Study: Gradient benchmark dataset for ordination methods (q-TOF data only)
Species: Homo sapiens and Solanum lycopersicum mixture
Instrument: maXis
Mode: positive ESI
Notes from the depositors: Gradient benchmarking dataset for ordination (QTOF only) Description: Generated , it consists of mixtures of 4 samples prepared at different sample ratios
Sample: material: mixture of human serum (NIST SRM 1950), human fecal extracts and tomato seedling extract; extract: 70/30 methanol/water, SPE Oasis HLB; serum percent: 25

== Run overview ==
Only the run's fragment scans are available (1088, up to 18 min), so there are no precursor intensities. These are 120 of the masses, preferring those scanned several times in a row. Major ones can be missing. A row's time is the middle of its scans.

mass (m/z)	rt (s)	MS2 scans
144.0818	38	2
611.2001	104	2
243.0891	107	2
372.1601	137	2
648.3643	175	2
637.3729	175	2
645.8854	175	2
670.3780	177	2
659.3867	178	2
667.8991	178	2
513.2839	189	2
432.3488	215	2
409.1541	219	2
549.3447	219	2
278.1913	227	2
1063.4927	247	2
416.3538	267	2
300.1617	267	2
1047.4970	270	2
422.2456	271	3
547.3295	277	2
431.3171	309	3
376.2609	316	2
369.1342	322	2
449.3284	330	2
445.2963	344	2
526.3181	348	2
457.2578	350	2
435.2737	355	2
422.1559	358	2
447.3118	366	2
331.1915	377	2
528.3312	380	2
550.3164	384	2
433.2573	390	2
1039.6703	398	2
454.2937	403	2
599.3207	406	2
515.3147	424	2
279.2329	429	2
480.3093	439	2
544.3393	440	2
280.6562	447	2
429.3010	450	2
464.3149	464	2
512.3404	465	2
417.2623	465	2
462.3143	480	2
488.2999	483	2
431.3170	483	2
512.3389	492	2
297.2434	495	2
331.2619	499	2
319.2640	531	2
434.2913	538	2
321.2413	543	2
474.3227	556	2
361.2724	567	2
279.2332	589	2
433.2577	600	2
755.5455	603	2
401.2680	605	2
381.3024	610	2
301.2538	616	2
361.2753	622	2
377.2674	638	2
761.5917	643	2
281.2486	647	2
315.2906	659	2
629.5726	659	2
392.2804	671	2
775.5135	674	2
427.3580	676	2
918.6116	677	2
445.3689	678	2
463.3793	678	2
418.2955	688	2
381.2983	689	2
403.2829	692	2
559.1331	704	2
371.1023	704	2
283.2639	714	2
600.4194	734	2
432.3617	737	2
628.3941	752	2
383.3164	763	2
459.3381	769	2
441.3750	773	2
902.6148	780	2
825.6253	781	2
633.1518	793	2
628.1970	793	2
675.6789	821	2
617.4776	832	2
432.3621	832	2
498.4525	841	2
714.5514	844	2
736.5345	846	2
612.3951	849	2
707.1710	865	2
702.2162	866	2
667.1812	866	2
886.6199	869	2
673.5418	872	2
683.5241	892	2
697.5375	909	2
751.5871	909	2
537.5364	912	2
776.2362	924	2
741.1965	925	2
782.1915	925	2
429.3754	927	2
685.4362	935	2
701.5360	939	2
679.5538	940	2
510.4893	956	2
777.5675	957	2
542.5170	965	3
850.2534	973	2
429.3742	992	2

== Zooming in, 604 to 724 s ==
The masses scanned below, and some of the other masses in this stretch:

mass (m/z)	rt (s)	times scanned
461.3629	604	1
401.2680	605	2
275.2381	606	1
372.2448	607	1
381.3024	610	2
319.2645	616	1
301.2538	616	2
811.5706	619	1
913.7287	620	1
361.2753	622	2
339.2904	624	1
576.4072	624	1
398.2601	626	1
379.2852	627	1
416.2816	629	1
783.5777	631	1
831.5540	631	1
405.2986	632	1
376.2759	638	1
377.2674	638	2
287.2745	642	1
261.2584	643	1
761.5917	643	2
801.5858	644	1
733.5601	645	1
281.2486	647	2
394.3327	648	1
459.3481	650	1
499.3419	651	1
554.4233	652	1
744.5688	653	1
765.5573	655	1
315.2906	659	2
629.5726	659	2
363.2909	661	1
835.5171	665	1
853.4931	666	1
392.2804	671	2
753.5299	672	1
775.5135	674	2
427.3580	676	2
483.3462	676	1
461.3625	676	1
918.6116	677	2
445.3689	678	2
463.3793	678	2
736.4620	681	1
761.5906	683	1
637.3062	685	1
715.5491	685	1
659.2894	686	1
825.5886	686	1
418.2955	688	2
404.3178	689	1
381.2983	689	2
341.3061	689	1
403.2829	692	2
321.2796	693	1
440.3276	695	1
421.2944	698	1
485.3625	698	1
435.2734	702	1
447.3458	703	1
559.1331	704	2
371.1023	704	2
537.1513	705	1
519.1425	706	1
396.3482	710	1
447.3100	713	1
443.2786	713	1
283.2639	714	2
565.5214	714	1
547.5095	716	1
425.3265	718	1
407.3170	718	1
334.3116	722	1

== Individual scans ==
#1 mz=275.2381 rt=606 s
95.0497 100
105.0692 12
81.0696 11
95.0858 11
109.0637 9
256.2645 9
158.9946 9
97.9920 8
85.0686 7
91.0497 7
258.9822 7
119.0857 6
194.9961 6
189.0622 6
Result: Ion formula probably C19H31O+. (p = 0.87).
Peaks:
- 81.0696 C6H9+
- 95.0497 C6H7O+
- 95.0858 C7H11+
- 105.0692 C8H9+
- 119.0857 C9H11+

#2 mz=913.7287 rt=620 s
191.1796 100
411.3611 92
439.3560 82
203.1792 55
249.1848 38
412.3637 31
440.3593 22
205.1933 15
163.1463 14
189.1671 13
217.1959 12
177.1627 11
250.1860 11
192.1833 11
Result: The ion is C60H97O6+. (p = 0.96).
Peaks:
- 191.1796 C14H23+
- 203.1792 C15H23+
- 217.1959 C16H25+
- 249.1848 C16H25O2+
- 411.3611 C29H47O+
- 439.3560 C30H47O2+

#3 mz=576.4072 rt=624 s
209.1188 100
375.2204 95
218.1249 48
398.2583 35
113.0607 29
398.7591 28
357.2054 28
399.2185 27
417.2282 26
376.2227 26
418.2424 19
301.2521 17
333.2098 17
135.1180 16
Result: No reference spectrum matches. No confident formula.

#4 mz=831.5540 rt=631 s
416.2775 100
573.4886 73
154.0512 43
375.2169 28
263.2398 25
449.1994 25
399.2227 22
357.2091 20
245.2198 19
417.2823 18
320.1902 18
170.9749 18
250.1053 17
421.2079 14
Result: C50H75N2O8+; most likely C25H37NO4 as [2M+H]+. No structure assigned. Another ion of the same compound would help confirm this. (p = 0.77).
Peaks:
- 357.2091 C25H27NO+•
- 375.2169 C22H31O5+
- 421.2079 C22H31NO7+•
- 449.1994 C33H25N2+
- 573.4886 C37H65O4+

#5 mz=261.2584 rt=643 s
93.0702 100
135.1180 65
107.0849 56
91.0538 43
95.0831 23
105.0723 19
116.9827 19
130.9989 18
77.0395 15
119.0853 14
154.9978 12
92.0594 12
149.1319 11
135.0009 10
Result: The ion is C19H33+. (p = 0.94).
Peaks:
- 77.0395 C6H5+
- 91.0538 C7H7+
- 93.0702 C7H9+
- 107.0849 C8H11+
- 119.0853 C9H11+
- 149.1319 C11H17+

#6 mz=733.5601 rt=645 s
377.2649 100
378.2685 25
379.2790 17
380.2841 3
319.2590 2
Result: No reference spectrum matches. Ranked ion formulas (unconfirmed): C39H77N2O10+ 0.12.

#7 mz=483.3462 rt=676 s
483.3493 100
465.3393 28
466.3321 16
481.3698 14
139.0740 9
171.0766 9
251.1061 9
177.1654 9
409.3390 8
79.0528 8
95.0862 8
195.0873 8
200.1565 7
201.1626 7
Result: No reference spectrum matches. No confident formula. Fragments with one fitting formula: 171.0766 C7H11N2O3+, 95.0862 C7H11+.

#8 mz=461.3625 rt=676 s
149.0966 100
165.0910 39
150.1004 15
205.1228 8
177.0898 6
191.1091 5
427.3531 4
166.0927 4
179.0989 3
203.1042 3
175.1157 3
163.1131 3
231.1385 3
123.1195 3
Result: C29H49O4+; most likely C29H48O4 as [M+H]+. No structure assigned. (p = 0.74). Class: Prenol lipids. This scan alone may not settle the call.
Peaks:
- 149.0966 C10H13O+
- 165.0910 C10H13O2+
- 205.1228 C13H17O2+
Chance of each structure for C29H48O4 [M+H]+:
- 13'-carboxy-alpha-tocopherol, Cc1c(C)c2c(c(C)c1O)CCC(C)(CCCC(C)CCCC(C)CCCC(C)C(=O)O)O2: 0.19
- Cc1c(C)c2c(c(C)c1O)CC1(OO1)C(C)(CCCC(C)CCCC(C)CCCC(C)C)O2: 0.05
- CCCC(Oc1c(C)c(C)c2c(c1C)CCC(C)(CCCC(C)CCCC(C)C)O2)C(=O)O: 0.03
- other: 0.73

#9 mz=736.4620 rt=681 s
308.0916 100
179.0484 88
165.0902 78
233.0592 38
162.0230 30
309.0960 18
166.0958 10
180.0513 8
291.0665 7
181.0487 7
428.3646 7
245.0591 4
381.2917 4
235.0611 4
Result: C39H66N3O8S+; most likely C39H65N3O8S as [M+H]+. No structure assigned. (p = 0.90).
Peaks:
- 165.0902 C10H13O2+
- 181.0487 C9H9O4+
- 291.0665 C18H11O4+
- 428.3646 C27H46N3O+

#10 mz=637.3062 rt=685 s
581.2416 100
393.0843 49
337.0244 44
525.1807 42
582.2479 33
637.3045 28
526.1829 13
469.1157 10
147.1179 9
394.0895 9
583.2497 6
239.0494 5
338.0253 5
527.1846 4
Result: Ion formula probably C33H51O8P2+. (p = 0.58).
Peaks:
- 393.0843 C15H23O8P2+
- 469.1157 C21H27O8P2+
- 525.1807 C25H35O8P2+
- 581.2416 C29H43O8P2+ (loss of C4H8)
- 637.3045 precursor
Chance of each structure for C33H50O8P2 [M+H]+:
- CC(C)(C)c1ccc(OP2(=O)OCC3(CO2)COP(=O)(Oc2ccc(C(C)(C)C)cc2C(C)(C)C)OC3)c(C(C)(C)C)c1: 0.47
- other: 0.53

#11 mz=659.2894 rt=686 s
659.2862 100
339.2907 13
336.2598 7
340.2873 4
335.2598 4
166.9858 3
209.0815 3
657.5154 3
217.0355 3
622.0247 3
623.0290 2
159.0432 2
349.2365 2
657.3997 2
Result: Ion formula probably C37H40N4NaO6+. This scan alone may not settle the call.

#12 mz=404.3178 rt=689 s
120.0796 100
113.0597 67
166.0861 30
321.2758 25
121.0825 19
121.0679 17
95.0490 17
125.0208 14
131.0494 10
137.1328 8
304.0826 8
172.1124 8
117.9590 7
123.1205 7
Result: The ion is C25H42NO3+.

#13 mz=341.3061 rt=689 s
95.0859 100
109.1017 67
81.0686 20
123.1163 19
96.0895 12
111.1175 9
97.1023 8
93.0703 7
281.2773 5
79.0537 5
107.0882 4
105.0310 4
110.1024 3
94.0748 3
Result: The ion is C21H41O3+. This scan alone may not settle the call. (p = 0.97).
Peaks:
- 79.0537 C6H7+
- 93.0703 C7H9+
- 95.0859 C7H11+
- 109.1017 C8H13+
- 111.1175 C8H15+
- 123.1163 C9H15+

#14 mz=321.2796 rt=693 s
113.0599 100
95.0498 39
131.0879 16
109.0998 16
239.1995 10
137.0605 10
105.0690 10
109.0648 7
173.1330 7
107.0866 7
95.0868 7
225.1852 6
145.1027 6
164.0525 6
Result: C21H37O2+; most likely C21H36O2 as [M+H]+. No structure assigned. (p = 0.75).
Peaks:
- 95.0498 C6H7O+
- 105.0690 C8H9+
- 109.0648 C7H9O+
- 113.0599 C6H9O2+
- 137.0605 C8H9O2+
- 173.1330 C13H17+
- 225.1852 C14H25O2+ (loss of C7H12)
- 239.1995 C15H27O2+ (loss of C6H10)

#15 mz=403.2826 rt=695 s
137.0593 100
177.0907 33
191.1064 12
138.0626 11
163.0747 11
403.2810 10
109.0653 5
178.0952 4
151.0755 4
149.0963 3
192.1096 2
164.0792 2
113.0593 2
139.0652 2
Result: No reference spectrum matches. Ranked ion formulas (unconfirmed): C20H39N2O6+ 0.23. Fragments with one fitting formula: 109.0653 C7H9O+.

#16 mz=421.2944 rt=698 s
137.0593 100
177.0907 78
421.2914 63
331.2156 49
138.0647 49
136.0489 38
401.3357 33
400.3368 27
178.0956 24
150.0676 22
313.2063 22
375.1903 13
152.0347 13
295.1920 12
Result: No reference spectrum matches. No confident formula.

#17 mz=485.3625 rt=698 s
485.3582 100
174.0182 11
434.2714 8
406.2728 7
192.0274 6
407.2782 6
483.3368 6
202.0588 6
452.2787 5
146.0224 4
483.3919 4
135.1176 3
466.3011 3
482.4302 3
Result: Ion formula probably C29H50NaO4+. Another ion of the same compound would help confirm this.

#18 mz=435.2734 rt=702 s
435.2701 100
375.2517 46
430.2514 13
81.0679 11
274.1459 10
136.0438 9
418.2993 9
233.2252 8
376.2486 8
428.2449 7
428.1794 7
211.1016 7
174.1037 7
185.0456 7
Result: Ion formula probably C23H40NaO6+.

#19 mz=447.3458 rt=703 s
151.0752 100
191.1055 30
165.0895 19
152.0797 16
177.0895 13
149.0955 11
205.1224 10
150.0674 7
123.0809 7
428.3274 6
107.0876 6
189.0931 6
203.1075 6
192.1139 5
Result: Tentatively 13'-Carboxy-gamma-tocopherol, Cc1c(O)cc2c(c1C)OC(C)(CCCC(C)CCCC(C)CCCC(C)C(=O)O)CC2 or a related isomer (C28H46O4, [M+H]+). (p = 0.50).
Peaks:
- 123.0809 C8H11O+
- 149.0955 C10H13O+
- 151.0752 C9H11O2+
- 203.1075 C13H15O2+
- 205.1224 C13H17O2+

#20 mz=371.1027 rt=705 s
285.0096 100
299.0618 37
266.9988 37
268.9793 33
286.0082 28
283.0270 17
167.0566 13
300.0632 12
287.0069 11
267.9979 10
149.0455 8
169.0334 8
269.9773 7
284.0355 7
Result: Reads as siloxane background ion. (p = 0.95)

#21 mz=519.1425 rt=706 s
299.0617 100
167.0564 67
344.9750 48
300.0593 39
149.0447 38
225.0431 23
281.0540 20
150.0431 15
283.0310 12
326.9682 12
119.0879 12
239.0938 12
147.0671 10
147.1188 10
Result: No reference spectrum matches. No confident formula.

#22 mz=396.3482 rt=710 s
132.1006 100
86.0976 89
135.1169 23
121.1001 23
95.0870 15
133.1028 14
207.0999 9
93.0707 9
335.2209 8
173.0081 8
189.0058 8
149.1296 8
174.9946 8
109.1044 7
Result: The ion is C24H46NO3+. This scan alone may not settle the call.

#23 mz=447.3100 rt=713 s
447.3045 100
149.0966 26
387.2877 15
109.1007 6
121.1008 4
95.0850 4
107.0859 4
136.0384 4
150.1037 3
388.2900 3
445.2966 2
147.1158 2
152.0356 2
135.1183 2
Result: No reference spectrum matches. No confident formula. Losses from the precursor: C2H4O2 to 387.2877. Fragments with one fitting formula: 149.0966 C10H13O+, 121.1008 C9H13+, 109.1007 C8H13+, 107.0859 C8H11+, 95.0850 C7H11+.

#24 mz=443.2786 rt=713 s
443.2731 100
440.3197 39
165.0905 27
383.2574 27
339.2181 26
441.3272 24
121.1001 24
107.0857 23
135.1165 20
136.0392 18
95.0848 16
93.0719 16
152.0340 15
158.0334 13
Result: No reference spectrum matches. No confident formula. Losses from the precursor: C2H4O2 to 383.2574. Fragments with one fitting formula: 135.1165 C10H15+, 107.0857 C8H11+, 95.0848 C7H11+.

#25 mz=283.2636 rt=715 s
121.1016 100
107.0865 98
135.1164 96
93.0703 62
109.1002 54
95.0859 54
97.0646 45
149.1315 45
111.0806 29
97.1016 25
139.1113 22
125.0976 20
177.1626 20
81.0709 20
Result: C18H35O2+; most likely C18H34O2 as [M+H]+. No structure assigned. (p = 0.87). Class: Fatty Acyls.
Peaks:
- 93.0703 C7H9+
- 95.0859 C7H11+
- 97.0646 C6H9O+
- 97.1016 C7H13+
- 107.0865 C8H11+
- 111.0806 C7H11O+
- 121.1016 C9H13+
- 135.1164 C10H15+
- 139.1113 C9H15O+

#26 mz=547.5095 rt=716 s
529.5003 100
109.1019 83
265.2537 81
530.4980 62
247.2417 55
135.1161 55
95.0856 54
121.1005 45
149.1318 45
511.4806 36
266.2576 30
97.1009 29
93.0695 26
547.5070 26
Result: The ion is C36H67O3+. This scan alone may not settle the call. (p = 0.94).
Peaks:
- 93.0695 C7H9+
- 95.0856 C7H11+
- 97.1009 C7H13+
- 109.1019 C8H13+
- 121.1005 C9H13+
- 135.1161 C10H15+
- 149.1318 C11H17+
- 247.2417 C18H31+
- 265.2537 C18H33O+
- 529.5003 C36H65O2+ (loss of H2O)
- 547.5070 precursor

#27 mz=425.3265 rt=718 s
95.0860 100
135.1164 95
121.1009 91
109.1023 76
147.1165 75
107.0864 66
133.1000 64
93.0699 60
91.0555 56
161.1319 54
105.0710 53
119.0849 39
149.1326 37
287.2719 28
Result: C25H45O5+; most likely C25H44O5 as [M+H]+. No structure assigned. (p = 0.75).
Peaks:
- 93.0699 C7H9+
- 95.0860 C7H11+
- 107.0864 C8H11+
- 119.0849 C9H11+
- 121.1009 C9H13+
- 135.1164 C10H15+
- 147.1165 C11H15+
- 149.1326 C11H17+
- 161.1319 C12H17+
- 287.2719 C21H35+

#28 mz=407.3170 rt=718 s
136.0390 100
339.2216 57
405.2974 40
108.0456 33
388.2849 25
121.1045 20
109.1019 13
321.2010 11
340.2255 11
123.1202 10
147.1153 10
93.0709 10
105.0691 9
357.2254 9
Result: Ion formula probably C25H43O4+. Another ion of the same compound would help confirm this. Some main peaks are unassigned, so the spectrum may be mixed.

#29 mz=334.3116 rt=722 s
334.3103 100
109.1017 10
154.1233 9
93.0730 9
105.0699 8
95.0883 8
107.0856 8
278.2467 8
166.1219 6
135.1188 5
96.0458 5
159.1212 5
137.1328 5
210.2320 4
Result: The ion is C22H40NO+.

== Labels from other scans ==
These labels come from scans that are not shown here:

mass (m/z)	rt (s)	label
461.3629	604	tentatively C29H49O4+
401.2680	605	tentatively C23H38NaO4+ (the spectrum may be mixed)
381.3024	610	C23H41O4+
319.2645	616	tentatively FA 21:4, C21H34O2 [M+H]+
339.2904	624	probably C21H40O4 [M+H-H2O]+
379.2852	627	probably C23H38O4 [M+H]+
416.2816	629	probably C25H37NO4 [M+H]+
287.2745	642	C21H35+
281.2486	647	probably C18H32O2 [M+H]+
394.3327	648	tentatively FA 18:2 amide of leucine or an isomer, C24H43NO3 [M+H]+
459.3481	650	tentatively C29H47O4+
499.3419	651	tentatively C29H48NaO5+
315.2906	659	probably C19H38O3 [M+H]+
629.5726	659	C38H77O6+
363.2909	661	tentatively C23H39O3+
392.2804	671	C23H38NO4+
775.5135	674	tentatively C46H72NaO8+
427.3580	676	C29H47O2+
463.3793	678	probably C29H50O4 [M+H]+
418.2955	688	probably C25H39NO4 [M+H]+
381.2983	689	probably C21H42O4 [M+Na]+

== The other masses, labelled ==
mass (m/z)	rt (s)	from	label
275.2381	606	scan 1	tentatively C19H31O+
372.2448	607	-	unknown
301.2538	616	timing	probably [M+H-H2O]+ of the molecule that gives 319.2645 (tentatively FA 21:4)
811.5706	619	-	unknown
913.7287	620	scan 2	C60H97O6+
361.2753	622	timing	probably [M+H-H2O]+ of the molecule that gives 379.2852 (C23H38O4)
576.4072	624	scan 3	unknown
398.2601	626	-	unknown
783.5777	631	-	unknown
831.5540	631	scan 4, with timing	probably [2M+H]+ of the molecule that gives 416.2816 (C25H37NO4)
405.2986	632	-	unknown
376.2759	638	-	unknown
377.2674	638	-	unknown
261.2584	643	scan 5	C19H33+
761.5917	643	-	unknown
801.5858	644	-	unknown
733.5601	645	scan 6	unknown
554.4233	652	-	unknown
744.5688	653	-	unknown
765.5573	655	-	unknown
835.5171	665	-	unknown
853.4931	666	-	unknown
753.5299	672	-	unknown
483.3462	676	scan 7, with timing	probably [M+Na]+ of the molecule that gives 461.3625 (C29H48O4)
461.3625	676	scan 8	probably C29H48O4 [M+H]+
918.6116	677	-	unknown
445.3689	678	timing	probably [M+H-H2O]+ of the molecule that gives 463.3793 (C29H50O4)
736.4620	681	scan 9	probably C39H65N3O8S [M+H]+
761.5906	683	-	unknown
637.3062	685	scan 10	tentatively C33H51O8P2+
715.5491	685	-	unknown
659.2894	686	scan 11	tentatively C37H40N4NaO6+
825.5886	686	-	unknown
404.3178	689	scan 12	probably C25H42NO3+
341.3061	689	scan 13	probably C21H41O3+
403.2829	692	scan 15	unknown
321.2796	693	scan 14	probably C21H36O2 [M+H]+
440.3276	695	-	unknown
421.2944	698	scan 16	unknown
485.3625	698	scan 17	tentatively C29H50NaO4+
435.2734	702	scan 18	tentatively C23H40NaO6+
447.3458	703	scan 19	tentatively 13'-Carboxy-gamma-tocopherol or an isomer, C28H46O4 [M+H]+
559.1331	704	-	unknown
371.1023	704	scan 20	probably a siloxane background ion
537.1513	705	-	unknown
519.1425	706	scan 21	unknown
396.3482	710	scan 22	probably C24H46NO3+
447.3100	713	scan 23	unknown
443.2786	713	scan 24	unknown
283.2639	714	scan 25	probably C18H34O2 [M+H]+
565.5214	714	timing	probably [2M+H]+ of the molecule that gives 283.2639 (C18H34O2)
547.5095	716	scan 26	probably C36H67O3+
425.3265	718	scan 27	probably C25H44O5 [M+H]+
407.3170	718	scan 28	tentatively C25H43O4+ (the spectrum may be mixed)
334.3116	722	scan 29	probably C22H40NO+

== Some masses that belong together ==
- At 616 s, 2 masses probably come from one molecule, tentatively FA 21:4 (C21H34O2): 319.2645 [M+H]+ and 301.2538 [M+H-H2O]+.
- At 627 s, 2 masses probably come from one molecule, C23H38O4: 379.2852 [M+H]+ and 361.2753 [M+H-H2O]+.
- At 629 s, 2 masses probably come from one molecule, C25H37NO4: 416.2816 [M+H]+ and 831.5540 [2M+H]+.
- At 676 s, 2 masses probably come from one molecule, C29H48O4: 461.3625 [M+H]+ and 483.3462 [M+Na]+.
- At 678 s, 2 masses probably come from one molecule, C29H50O4: 463.3793 [M+H]+ and 445.3689 [M+H-H2O]+.
- At 714 s, 2 masses probably come from one molecule, C18H34O2: 283.2639 [M+H]+ and 565.5214 [2M+H]+.